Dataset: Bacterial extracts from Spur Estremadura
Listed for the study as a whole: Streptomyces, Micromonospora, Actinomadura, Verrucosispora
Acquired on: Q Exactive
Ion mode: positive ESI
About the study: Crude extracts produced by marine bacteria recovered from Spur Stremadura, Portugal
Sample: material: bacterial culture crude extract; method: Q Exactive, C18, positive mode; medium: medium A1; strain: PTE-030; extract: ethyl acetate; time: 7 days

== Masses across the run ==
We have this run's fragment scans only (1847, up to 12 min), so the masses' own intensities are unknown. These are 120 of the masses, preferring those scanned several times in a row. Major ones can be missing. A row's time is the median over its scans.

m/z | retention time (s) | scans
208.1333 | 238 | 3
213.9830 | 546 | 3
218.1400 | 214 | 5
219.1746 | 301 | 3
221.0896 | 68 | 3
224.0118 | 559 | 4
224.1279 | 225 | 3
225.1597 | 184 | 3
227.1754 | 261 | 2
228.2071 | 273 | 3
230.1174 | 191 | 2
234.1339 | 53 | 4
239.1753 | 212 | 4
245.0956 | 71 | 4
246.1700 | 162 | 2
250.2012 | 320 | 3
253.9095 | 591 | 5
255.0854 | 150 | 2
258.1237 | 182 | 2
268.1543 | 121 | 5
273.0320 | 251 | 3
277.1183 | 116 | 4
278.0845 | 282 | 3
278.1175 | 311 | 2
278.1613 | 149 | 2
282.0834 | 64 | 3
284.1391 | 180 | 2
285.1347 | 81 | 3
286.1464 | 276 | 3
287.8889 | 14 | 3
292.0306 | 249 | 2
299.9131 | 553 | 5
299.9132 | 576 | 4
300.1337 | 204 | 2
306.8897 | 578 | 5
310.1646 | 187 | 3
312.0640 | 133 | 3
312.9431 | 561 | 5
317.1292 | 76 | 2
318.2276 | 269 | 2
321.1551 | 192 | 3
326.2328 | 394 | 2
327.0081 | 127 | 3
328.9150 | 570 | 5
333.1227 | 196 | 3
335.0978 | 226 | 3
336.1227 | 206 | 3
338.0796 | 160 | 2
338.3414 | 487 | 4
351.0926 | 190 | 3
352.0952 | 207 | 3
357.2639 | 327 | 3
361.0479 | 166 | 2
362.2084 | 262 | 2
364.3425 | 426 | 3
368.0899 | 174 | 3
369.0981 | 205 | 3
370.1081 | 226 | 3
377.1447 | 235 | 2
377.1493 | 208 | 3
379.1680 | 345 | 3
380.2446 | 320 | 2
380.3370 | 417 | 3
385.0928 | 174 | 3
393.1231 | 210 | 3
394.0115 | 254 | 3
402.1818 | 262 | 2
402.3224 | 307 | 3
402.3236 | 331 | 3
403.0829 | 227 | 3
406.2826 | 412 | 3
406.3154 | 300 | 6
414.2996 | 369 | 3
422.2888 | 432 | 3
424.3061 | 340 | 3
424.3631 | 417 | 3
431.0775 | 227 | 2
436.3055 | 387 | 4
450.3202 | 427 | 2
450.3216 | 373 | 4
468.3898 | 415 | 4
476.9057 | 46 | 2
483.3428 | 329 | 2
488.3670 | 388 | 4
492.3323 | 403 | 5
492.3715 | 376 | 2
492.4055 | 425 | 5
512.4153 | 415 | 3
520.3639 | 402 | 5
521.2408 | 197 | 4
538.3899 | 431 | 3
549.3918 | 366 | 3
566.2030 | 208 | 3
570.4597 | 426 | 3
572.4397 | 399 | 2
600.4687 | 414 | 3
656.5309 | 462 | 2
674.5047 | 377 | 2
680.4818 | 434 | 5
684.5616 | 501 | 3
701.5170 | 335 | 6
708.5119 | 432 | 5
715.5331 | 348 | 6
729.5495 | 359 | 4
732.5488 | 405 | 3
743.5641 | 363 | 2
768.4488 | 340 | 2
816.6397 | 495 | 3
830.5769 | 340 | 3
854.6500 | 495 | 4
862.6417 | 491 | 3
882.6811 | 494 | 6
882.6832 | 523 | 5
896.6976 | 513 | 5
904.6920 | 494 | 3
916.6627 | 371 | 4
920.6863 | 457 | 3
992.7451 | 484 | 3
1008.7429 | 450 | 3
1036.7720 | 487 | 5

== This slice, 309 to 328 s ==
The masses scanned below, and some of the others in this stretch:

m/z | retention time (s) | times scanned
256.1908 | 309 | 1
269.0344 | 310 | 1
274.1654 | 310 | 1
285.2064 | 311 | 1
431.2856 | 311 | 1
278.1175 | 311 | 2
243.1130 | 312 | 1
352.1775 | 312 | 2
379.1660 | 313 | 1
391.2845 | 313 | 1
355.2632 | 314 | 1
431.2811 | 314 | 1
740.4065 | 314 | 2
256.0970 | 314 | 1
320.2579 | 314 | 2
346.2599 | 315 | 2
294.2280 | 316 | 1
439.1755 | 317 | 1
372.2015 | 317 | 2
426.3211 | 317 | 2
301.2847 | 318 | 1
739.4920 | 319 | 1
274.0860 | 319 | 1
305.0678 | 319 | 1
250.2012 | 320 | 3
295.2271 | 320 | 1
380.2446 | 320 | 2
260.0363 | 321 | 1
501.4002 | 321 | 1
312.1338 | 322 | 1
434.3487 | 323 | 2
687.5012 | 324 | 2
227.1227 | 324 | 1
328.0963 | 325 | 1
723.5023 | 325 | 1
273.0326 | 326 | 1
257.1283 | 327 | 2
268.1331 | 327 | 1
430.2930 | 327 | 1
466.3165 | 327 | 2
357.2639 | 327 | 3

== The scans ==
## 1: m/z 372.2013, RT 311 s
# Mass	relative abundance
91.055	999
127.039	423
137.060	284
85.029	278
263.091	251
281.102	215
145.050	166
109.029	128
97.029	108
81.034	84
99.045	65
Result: Ion C18H30NO7+, likely [M+NH4]+ of C18H26O7; structure open.
Fragment ions:
81.034 C5H5O+
85.029 C4H5O2+
91.055 C7H7+
97.029 C5H5O2+
99.045 C5H7O2+
109.029 C6H5O2+
127.039 C6H7O3+
137.060 C8H9O2+
145.050 C6H9O4+

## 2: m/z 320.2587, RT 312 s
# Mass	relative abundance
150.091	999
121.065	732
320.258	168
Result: Ion C20H34NO2+, likely [M+H]+ of C20H33NO2; structure open.
Structure candidates for C20H33NO2 [M+H]+, most likely first:
CCCCCCCCCC(=O)CCNCCc1ccc(O)cc1 (in silico) (16%)
none of these (84%)
Fragment ions:
121.065 C8H9O+
150.091 C9H12NO+
320.258 precursor

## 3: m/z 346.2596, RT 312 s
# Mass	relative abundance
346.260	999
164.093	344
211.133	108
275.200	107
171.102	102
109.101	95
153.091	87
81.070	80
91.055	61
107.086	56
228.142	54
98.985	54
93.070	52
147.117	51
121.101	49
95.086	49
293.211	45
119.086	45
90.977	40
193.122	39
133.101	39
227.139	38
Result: By mass alone: 171.102 C9H15O3+, 133.101 C10H13+, 121.101 C9H13+, 119.086 C9H11+, 109.101 C8H13+, 107.086 C8H11+, 95.086 C7H11+, 93.070 C7H9+, 91.055 C7H7+, 81.070 C6H9+. Often a marker: 91.055 (benzyl or tropylium); isomers are possible. Formula: undetermined. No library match.

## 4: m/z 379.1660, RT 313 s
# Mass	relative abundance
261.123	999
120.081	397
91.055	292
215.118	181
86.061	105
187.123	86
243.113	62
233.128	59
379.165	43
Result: By mass alone: 120.081 C8H10N+, 91.055 C7H7+, 86.061 C4H8NO+. Often a marker: 120.081 (phenylalanine immonium), 91.055 (benzyl or tropylium); isomers are possible. Candidate ion formulas, none certain: C22H23N2O4+, score 0.45. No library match.

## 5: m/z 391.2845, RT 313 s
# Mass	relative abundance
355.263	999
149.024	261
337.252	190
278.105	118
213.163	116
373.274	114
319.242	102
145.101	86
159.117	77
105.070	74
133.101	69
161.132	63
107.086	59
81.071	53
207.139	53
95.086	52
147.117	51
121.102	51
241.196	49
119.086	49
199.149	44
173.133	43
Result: The ion is C24H39O4+.
Fragment ions:
81.071 C6H9+
95.086 C7H11+
105.070 C8H9+
107.086 C8H11+
119.086 C9H11+
121.102 C9H13+
133.101 C10H13+
145.101 C11H13+
147.117 C11H15+
149.024 C8H5O3+
159.117 C12H15+
161.132 C12H17+
173.133 C13H17+
199.149 C15H19+
207.139 C13H19O2+
213.163 C16H21+
241.196 C18H25+
319.242 C24H31+
337.252 C24H33O+ loss of 3 H2O
355.263 C24H35O2+ loss of 2 H2O
373.274 C24H37O3+ loss of H2O

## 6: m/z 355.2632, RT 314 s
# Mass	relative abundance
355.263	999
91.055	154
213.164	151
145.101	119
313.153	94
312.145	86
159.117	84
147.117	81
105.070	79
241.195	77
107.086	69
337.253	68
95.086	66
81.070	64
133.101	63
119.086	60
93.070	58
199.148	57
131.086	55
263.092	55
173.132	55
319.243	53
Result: The ion is C24H35O2+. Possibly formed in the source.
Fragment ions:
81.070 C6H9+
91.055 C7H7+
93.070 C7H9+
95.086 C7H11+
105.070 C8H9+
107.086 C8H11+
119.086 C9H11+
131.086 C10H11+
133.101 C10H13+
145.101 C11H13+
147.117 C11H15+
159.117 C12H15+
173.132 C13H17+
199.148 C15H19+
213.164 C16H21+
241.195 C18H25+
319.243 C24H31+ loss of 2 H2O
337.253 C24H33O+ loss of H2O
355.263 precursor

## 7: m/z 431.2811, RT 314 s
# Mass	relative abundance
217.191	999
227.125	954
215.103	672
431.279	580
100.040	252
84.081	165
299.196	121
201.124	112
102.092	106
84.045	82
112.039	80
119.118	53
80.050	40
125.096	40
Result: By mass alone: 119.118 C5H15N2O+, 112.039 C5H6NO2+, 102.092 C5H12NO+, 100.040 C4H6NO2+, 84.081 C5H10N+, 84.045 C4H6NO+. Often a marker: 84.081 (lysine or pipecolate immonium); isomers are possible. Formula: undetermined. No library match.

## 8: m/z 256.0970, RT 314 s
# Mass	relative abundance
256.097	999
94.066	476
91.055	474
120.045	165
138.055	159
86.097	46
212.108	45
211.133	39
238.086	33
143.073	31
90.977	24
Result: Likely 4-[(2-phenylacetyl)amino]benzoic acid, O=C(Cc1ccccc1)Nc1ccc(C(=O)O)cc1 (C15H13NO3, [M+H]+).
Structure candidates for C15H13NO3 [M+H]+, most likely first:
4-[(2-phenylacetyl)amino]benzoic acid, O=C(Cc1ccccc1)Nc1ccc(C(=O)O)cc1 (82%)
none of these (18%)
Fragment ions:
91.055 C7H7+ benzyl/tropylium
94.066 C6H8N+
120.045 C7H6NO+
138.055 C7H8NO2+ (*Nc1ccc(C(=O)O)cc1)
212.108 C14H14NO+ loss of CO2
238.086 C15H12NO2+ loss of H2O
256.097 precursor

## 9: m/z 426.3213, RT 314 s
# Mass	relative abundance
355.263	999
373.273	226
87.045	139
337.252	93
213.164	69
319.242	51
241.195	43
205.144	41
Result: Neutral formula C24H40O5 ([M+NH4]+); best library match cholic acid, SMILES CC(CCC(=O)O)C1CCC2C3C(O)CC4CC(O)CCC4(C)C3CC(O)C12C.
Fragment ions:
213.164 C16H21+
337.252 C24H33O+
355.263 C24H35O2+
373.273 C24H37O3+ loss of 2 H2O + NH3

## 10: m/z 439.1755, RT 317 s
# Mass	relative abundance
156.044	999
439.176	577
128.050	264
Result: By mass alone: 128.050 C9H6N+. Formula: undetermined. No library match.

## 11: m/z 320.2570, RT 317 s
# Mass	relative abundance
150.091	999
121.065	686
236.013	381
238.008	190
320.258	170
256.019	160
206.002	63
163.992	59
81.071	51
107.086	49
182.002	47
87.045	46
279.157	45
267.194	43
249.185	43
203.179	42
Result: Ion C20H34NO2+, likely [M+H]+ of C20H33NO2; structure open.
Structure candidates for C20H33NO2 [M+H]+, most likely first:
CCCCCCCCCC(=O)CCNCCc1ccc(O)cc1 (in silico) (16%)
none of these (84%)
Fragment ions:
81.071 C6H9+
87.045 C4H7O2+
107.086 C8H11+
121.065 C8H9O+
150.091 C9H12NO+
203.179 C15H23+
249.185 C16H25O2+ loss of C4H9N
320.258 precursor

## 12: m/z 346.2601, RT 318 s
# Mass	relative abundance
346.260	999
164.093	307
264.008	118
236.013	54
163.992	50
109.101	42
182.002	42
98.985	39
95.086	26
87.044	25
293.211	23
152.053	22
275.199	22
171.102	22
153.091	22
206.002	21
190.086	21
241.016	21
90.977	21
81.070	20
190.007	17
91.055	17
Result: Best ion formula, uncertain: C18H36NO5+. This scan alone may not settle the call.

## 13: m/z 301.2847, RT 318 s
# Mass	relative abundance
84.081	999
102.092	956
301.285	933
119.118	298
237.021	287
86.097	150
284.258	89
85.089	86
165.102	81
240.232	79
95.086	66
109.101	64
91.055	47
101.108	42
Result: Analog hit: Lys-C12:0 | CCCCCCCCCCCC(=O)NC(CCCCN)C(=O)O | [M+H]+ | delta -27.9949 | -CO. That gives C17H36N2O2 ([M+H]+). The scaffold is a hypothesis.
Fragment ions:
84.081 C5H10N+
95.086 C7H11+
101.108 C5H13N2+
102.092 C5H12NO+
109.101 C8H13+
119.118 C5H15N2O+
301.285 precursor

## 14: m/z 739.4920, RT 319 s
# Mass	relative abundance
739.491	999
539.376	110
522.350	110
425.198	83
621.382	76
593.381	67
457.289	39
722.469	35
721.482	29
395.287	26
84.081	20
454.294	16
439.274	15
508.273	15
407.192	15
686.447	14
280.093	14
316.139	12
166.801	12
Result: Neutral losses: H2O to 721.482. By mass alone: 84.081 C5H10N+. Often a marker: 84.081 (lysine or pipecolate immonium); isomers are possible. Formula: undetermined. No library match.

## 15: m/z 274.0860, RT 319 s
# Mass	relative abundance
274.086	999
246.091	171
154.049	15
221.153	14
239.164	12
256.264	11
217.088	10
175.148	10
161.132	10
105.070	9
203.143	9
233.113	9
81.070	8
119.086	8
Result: Best ion formula, uncertain: C18H12NO2+.
Fragment ions:
246.091 C17H12NO+ loss of CO
274.086 precursor

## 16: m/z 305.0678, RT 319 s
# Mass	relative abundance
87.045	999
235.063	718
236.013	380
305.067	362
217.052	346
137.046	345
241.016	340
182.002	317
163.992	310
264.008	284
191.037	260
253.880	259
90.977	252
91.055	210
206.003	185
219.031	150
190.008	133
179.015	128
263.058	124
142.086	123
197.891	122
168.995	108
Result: Neutral losses: C2H2O to 263.058. By mass alone: 91.055 C7H7+, 87.045 C4H7O2+. Often a marker: 91.055 (benzyl or tropylium); isomers are possible. Formula: undetermined. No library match.

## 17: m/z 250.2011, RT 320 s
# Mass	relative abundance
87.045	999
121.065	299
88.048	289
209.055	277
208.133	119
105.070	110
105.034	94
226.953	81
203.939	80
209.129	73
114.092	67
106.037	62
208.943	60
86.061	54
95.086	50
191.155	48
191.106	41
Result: Ion C12H28NO4+, likely [M+NH4]+ of C12H24O4; structure open.
Structure candidates for C12H24O4 [M+NH4]+, most likely first:
2-(2-hexoxyethoxy)ethyl acetate, CCCCCCOCCOCCOC(C)=O (in silico) (15%)
none of these (85%)
Fragment ions:
87.045 C4H7O2+
95.086 C7H11+
105.070 C8H9+
121.065 C8H9O+

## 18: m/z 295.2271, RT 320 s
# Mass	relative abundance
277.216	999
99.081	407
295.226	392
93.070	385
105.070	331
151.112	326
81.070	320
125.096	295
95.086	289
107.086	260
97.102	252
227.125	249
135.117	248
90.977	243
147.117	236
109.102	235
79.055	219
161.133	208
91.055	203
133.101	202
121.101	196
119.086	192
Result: The ion is C18H31O3+.
Fragment ions:
79.055 C6H7+
81.070 C6H9+
91.055 C7H7+
93.070 C7H9+
95.086 C7H11+
97.102 C7H13+
99.081 C6H11O+
105.070 C8H9+
107.086 C8H11+
109.102 C8H13+
119.086 C9H11+
121.101 C9H13+
125.096 C8H13O+
133.101 C10H13+
135.117 C10H15+
147.117 C11H15+
151.112 C10H15O+
161.133 C12H17+
277.216 C18H29O2+ loss of H2O
295.226 precursor

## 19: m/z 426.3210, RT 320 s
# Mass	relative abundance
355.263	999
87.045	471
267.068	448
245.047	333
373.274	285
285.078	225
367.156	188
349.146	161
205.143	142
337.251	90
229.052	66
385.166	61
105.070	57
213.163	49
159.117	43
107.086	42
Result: Ion C24H44NO5+, likely [M+NH4]+ of C24H40O5; structure open.
Structure candidates for C24H40O5 [M+NH4]+, most likely first:
Muricholic acid, CC(CCC(=O)O)C1CCC2C3C(O)C(O)C4CC(O)CCC4(C)C3CCC12C (26%)
cholic acid, CC(CCC(=O)O)C1CCC2C3C(O)CC4CC(O)CCC4(C)C3CC(O)C12C (9%)
1,3,12-Trihydroxycholan-24-oic acid, CC(CCC(=O)O)C1CCC2C3CCC4CC(O)CC(O)C4(C)C3CC(O)C12C (5%)
1beta,3alpha,7alpha-Trihydroxy-5beta-cholan-24-oic Acid, CC(CCC(=O)O)C1CCC2C3C(O)CC4CC(O)CC(O)C4(C)C3CCC12C (3%)
none of these (57%)
Fragment ions:
87.045 C4H7O2+
105.070 C8H9+
107.086 C8H11+
159.117 C12H15+
205.143 C10H21O4+
213.163 C16H21+
337.251 C24H33O+
355.263 C24H35O2+
373.274 C24H37O3+ loss of 2 H2O + NH3

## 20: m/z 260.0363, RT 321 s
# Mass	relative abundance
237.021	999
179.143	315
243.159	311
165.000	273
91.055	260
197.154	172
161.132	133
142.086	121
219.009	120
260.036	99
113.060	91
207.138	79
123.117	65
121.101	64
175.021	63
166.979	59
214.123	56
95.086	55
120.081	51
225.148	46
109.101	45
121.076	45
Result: By mass alone: 91.055 C7H7+. Often a marker: 91.055 (benzyl or tropylium); isomers are possible. Formula: undetermined. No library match.

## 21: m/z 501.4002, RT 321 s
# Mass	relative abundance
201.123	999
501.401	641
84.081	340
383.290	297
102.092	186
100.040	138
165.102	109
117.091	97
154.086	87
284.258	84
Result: By mass alone: 165.102 C9H13N2O+, 117.091 C6H13O2+, 102.092 C5H12NO+, 100.040 C4H6NO2+, 84.081 C5H10N+. Often a marker: 84.081 (lysine or pipecolate immonium); isomers are possible. Candidate ion formulas, none certain: C26H53N4O5+, score 0.18. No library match.

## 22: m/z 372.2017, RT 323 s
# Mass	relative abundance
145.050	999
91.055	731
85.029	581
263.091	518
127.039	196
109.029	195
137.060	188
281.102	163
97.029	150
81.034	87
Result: Ion C18H30NO7+, likely [M+NH4]+ of C18H26O7; structure open.
Fragment ions:
81.034 C5H5O+
85.029 C4H5O2+
91.055 C7H7+
97.029 C5H5O2+
109.029 C6H5O2+
127.039 C6H7O3+
137.060 C8H9O2+
145.050 C6H9O4+

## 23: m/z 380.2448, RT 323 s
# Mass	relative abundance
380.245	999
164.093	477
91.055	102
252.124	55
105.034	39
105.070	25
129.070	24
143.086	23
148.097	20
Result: By mass alone: 129.070 C10H9+, 105.070 C8H9+, 91.055 C7H7+. Often a marker: 91.055 (benzyl or tropylium); isomers are possible. Formula: undetermined. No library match.

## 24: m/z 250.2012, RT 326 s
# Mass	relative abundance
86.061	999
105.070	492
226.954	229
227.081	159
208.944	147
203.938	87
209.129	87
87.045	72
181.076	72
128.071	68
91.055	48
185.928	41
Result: Best ion formula, uncertain: C12H28NO4+.
Fragment ions:
86.061 C4H8NO+
87.045 C4H7O2+
91.055 C7H7+
105.070 C8H9+
128.071 C6H10NO2+

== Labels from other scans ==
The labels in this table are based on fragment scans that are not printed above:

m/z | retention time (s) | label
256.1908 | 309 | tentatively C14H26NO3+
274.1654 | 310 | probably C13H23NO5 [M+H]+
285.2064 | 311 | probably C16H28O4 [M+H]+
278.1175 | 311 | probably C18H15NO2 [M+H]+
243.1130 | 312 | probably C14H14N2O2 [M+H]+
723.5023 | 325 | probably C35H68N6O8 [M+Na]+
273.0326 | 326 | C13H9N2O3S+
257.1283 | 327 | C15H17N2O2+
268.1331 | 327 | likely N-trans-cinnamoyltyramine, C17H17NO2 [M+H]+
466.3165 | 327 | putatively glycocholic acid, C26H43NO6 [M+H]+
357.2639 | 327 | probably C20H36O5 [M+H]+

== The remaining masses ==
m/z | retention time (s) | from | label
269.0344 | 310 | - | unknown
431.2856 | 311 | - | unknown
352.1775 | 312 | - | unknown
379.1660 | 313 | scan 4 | unknown
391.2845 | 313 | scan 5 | C24H39O4+
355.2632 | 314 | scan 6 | C24H35O2+
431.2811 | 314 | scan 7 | unknown
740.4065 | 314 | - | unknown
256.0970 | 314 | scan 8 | likely 4-[(2-phenylacetyl)amino]benzoic acid, C15H13NO3 [M+H]+
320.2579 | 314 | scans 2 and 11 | probably C20H33NO2 [M+H]+
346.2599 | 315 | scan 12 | tentatively C18H36NO5+
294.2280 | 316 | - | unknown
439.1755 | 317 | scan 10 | unknown
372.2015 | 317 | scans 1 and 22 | probably C18H26O7 [M+NH4]+
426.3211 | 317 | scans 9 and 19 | putatively cholic acid, C24H40O5 [M+NH4]+
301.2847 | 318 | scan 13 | probably C17H36N2O2 [M+H]+
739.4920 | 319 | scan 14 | unknown
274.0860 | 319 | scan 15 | tentatively C18H12NO2+
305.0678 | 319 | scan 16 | unknown
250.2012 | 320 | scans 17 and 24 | probably C12H24O4 [M+NH4]+
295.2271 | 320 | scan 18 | C18H31O3+
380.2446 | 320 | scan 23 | unknown
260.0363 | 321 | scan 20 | unknown
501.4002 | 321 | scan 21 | unknown
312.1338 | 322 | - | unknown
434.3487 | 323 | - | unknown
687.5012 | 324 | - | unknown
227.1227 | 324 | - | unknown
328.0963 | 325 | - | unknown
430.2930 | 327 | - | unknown